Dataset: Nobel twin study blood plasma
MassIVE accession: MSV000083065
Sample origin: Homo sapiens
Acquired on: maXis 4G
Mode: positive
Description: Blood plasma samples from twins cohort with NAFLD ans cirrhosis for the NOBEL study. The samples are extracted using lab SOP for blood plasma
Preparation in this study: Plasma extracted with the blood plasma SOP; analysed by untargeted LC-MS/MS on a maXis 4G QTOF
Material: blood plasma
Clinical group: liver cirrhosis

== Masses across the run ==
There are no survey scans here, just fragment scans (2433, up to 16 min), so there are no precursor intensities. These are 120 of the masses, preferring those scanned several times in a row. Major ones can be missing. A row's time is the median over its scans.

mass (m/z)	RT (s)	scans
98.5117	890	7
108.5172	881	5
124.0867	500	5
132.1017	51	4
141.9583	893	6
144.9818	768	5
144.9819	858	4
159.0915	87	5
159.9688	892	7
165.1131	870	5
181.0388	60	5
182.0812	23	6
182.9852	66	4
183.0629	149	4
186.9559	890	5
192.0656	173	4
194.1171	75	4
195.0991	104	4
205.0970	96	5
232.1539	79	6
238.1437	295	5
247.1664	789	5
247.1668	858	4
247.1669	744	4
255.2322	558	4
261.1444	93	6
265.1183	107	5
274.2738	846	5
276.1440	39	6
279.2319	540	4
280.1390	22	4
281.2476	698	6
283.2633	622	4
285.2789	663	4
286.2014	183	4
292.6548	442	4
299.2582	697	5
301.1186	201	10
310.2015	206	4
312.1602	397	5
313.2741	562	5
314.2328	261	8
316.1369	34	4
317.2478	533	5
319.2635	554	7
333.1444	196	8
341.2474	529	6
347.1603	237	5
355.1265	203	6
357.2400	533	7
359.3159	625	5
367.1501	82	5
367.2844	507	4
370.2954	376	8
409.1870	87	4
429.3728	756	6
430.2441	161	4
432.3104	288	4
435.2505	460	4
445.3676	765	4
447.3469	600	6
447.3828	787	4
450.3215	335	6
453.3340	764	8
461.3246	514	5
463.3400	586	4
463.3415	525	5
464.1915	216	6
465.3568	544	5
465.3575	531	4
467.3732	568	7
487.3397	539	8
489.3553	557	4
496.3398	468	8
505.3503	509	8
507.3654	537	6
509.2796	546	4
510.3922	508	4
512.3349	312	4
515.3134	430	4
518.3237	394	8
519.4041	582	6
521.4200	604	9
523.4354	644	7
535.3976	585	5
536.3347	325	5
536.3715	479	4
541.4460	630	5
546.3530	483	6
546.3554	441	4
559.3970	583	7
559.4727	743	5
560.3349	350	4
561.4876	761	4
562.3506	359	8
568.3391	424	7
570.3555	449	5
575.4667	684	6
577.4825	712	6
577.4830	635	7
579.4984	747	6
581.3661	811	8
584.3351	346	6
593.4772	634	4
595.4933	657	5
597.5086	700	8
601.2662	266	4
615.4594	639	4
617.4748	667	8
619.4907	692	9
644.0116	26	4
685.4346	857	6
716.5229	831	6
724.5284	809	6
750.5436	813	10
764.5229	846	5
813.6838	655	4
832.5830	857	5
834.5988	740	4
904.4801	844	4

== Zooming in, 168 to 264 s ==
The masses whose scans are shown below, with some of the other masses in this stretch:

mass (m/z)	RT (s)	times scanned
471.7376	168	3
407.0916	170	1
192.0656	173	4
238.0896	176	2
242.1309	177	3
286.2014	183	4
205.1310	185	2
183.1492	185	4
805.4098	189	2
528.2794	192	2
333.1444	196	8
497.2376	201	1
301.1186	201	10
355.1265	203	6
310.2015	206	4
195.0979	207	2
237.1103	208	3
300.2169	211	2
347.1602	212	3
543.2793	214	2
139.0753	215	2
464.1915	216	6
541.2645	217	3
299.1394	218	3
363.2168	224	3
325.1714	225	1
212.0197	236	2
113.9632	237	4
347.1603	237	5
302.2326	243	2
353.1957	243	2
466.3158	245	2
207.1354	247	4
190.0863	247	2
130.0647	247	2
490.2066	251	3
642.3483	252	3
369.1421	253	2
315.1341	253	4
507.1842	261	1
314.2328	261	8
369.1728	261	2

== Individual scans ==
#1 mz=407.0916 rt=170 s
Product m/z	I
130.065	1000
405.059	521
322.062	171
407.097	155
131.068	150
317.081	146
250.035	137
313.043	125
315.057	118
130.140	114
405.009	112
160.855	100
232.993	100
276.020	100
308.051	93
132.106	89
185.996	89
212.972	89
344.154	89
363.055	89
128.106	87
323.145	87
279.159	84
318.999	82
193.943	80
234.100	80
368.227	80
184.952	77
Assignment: By mass alone: 130.065 C9H8N+.

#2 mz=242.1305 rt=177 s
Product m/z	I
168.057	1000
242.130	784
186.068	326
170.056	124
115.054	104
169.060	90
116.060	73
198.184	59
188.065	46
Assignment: [M+H]+ of C13H20ClNO: threo-Dihydrobupropion, CC(NC(C)(C)C)C(O)c1cccc(Cl)c1. Likely class: Benzene and substituted derivatives.
Assigned peaks:
- 242.130 C13H21ClNO+ (precursor)
- 186.068 C9H13ClNO+ (loss of C4H8)
- 168.057 C9H11ClN+ (loss of C4H10O)
- 115.054 C9H7+
Chance of each structure for C13H20ClNO [M+H]+:
- 93% threo-Dihydrobupropion, CC(NC(C)(C)C)C(O)c1cccc(Cl)c1
- 7% not listed

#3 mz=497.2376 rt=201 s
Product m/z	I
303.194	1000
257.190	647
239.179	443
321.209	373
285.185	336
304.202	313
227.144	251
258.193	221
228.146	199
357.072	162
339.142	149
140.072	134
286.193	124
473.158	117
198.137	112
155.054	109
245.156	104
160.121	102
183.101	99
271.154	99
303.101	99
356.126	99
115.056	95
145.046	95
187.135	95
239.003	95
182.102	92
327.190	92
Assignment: Ion formula C25H37O10+; adduct and structure open.
Assigned peaks:
- 339.142 C17H23O7+
- 304.202 C19H28O3+•
- 303.194 C19H27O3+
- 285.185 C19H25O2+
- 271.154 C14H23O5+
- 257.190 C18H25O+
- 239.179 C18H23+
- 239.003 C6H7O10+
- 183.101 C10H15O3+
- 155.054 C4H11O6+

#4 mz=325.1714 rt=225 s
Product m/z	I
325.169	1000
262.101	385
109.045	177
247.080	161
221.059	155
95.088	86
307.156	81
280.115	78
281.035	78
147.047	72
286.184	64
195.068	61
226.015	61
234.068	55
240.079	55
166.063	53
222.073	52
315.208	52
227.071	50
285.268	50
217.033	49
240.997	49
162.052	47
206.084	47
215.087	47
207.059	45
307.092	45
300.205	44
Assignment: Tentatively Citalopram, CN(C)CCCC1(c2ccc(F)cc2)OCc2cc(C#N)ccc21 (C20H21FN2O, [M+H]+).

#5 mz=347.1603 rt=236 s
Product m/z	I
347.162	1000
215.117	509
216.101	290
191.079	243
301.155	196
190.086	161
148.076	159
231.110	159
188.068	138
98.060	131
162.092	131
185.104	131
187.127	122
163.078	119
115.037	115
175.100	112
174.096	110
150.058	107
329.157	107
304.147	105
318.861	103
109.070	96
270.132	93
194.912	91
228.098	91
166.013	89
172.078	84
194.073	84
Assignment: Precursor loses CH2O2 to 301.155, C5H8O4 to 215.117. Candidate ion formulas, none certain: C18H23N2O5+ 0.86. Top candidate: [M+H]+ of C18H22N2O5. If C18H23N2O5+: assigned ions: 216.101 C13H14NO2+, 215.117 C13H15N2O+, 190.086 C11H12NO2+, 166.013 C7H4NO4+, 162.092 C10H12NO+, 148.076 C9H10NO+, 98.060 C5H8NO+.

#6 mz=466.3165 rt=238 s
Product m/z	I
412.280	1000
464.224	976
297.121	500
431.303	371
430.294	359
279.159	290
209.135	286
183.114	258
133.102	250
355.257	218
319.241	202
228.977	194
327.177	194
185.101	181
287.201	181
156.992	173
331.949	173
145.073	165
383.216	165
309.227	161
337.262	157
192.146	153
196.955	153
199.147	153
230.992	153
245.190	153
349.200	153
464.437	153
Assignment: Ion formula probably C26H44NO6+.

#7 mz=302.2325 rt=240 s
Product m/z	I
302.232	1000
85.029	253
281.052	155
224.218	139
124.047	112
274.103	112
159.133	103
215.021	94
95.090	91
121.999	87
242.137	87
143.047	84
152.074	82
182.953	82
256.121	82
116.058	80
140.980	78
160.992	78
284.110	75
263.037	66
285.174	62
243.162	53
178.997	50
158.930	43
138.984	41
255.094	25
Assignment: Ion formula probably C16H32NO4+.

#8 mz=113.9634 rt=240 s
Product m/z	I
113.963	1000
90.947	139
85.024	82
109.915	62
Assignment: Likely iron adduct ion: FeC2H4NO+. A better scan would help confirm this.

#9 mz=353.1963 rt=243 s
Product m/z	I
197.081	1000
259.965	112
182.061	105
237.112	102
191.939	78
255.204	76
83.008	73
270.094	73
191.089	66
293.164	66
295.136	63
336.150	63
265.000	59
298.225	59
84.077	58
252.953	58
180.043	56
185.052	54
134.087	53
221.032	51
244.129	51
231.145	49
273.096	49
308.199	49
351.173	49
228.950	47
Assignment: C19H29O6+; most likely C19H28O6 as [M+H]+. No structure assigned. A better scan would help confirm this.
Assigned peaks:
- 237.112 C13H17O4+
- 197.081 C10H13O4+

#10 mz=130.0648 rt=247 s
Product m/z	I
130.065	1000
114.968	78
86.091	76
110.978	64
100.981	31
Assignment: Ion formula probably C9H8N+. A better scan would help confirm this.

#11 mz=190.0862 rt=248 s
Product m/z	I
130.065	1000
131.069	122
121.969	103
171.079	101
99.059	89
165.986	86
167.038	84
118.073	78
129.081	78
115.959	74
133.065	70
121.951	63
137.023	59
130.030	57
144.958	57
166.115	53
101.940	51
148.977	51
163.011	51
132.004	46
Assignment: C11H12NO2+; most likely C11H11NO2 as [M+H]+. No structure assigned.
Assigned peaks:
- 133.065 C9H9O+ (loss of C2H3NO)
- 130.065 C9H8N+ (loss of C2H4O2)

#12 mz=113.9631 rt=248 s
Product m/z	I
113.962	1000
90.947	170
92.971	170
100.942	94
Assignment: Reads as inorganic or metal-containing ion. A better scan would help confirm this.

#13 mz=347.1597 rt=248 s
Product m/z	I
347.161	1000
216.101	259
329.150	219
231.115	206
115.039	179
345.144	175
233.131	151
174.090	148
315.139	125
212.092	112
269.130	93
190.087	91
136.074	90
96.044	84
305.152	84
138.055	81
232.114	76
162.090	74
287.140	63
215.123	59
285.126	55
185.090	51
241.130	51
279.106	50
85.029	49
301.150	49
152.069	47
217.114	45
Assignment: Ion formula C18H23N2O5+; adduct and structure open. A better scan would help confirm this.

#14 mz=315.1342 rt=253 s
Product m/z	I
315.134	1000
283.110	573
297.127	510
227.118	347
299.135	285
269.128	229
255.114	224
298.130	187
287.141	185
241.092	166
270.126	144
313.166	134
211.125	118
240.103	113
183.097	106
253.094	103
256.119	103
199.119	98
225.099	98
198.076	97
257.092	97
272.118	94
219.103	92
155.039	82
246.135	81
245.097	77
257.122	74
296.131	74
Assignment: Ion formula probably C17H19N2O4+.

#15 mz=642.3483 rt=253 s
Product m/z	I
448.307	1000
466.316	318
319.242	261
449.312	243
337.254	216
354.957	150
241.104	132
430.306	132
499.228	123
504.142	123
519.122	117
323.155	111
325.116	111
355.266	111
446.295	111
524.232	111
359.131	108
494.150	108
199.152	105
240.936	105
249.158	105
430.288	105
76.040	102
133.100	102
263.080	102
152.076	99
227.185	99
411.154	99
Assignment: Ion formula probably C32H52NO12+. A better scan would help confirm this.

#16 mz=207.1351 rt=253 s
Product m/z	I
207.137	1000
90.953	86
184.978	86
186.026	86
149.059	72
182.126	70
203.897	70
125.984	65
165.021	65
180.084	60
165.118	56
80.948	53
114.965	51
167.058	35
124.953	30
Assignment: Ion formula probably C11H20NaO2+. Another ion of the same compound would help confirm this.

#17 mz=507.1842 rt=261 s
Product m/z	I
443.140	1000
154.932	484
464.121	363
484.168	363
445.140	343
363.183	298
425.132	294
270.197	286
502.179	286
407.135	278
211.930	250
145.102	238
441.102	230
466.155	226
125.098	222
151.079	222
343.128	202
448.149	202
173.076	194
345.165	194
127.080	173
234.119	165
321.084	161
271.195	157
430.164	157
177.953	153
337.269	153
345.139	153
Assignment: By mass alone: 145.102 C11H13+.

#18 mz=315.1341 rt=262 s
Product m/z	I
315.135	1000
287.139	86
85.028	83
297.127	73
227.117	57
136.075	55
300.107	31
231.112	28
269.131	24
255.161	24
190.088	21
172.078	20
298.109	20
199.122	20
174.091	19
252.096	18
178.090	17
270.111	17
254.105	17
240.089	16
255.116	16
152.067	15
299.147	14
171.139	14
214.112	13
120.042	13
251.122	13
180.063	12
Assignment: C17H19N2O4+; most likely C17H18N2O4 as [M+H]+. No structure assigned.
Assigned peaks:
- 315.135 C17H19N2O4+ (precursor)
- 287.139 C16H19N2O3+ (loss of CO)
- 270.111 C16H16NO3+ (loss of CH3NO)
- 254.105 C15H14N2O2+•
- 240.089 C14H12N2O2+•
- 231.112 C13H15N2O2+ (loss of C4H4O2)
- 227.117 C14H15N2O+ (loss of C3H4O3)
- 199.122 C13H15N2+
- 174.091 C11H12NO+
- 136.075 C8H10NO+
- 85.028 C4H5O2+

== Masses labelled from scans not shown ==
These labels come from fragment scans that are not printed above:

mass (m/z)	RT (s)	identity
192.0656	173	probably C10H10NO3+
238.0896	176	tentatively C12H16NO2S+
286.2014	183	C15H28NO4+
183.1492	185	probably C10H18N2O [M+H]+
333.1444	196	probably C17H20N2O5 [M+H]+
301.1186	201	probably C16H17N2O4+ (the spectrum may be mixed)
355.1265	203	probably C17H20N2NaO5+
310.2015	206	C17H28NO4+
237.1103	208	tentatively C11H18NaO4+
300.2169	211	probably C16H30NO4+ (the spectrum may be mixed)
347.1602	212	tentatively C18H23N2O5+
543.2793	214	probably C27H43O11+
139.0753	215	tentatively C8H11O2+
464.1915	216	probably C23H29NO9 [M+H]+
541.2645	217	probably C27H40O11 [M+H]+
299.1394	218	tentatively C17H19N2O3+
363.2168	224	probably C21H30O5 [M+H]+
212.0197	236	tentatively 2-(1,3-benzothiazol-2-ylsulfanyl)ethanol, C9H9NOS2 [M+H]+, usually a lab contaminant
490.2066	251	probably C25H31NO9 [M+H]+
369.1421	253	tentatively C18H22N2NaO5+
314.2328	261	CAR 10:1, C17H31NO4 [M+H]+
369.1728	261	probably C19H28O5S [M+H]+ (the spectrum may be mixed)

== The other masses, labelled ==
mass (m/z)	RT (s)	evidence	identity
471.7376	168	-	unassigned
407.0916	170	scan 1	unassigned
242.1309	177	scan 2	threo-Dihydrobupropion, C13H20ClNO [M+H]+
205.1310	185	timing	probably [M+Na]+ of the molecule that gives 183.1492 (C10H18N2O)
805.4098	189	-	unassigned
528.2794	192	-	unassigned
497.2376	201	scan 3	C25H37O10+
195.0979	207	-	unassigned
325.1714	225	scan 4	tentatively Citalopram, C20H21FN2O [M+H]+
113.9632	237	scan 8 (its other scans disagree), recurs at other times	probably an iron adduct ion (perhaps background, or a peak's tail)
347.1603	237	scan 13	probably C18H23N2O5+
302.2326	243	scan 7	tentatively C16H32NO4+
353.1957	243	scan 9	probably C19H28O6 [M+H]+
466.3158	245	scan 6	tentatively C26H44NO6+
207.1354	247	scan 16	tentatively C11H20NaO2+
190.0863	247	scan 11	probably C11H11NO2 [M+H]+
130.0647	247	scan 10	tentatively C9H8N+
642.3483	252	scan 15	tentatively C32H52NO12+
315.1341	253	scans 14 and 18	probably C17H18N2O4 [M+H]+
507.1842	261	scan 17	unassigned

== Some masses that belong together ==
- At 185 s, 2 masses probably come from one molecule, C10H18N2O: 183.1492 [M+H]+ and 205.1310 [M+Na]+.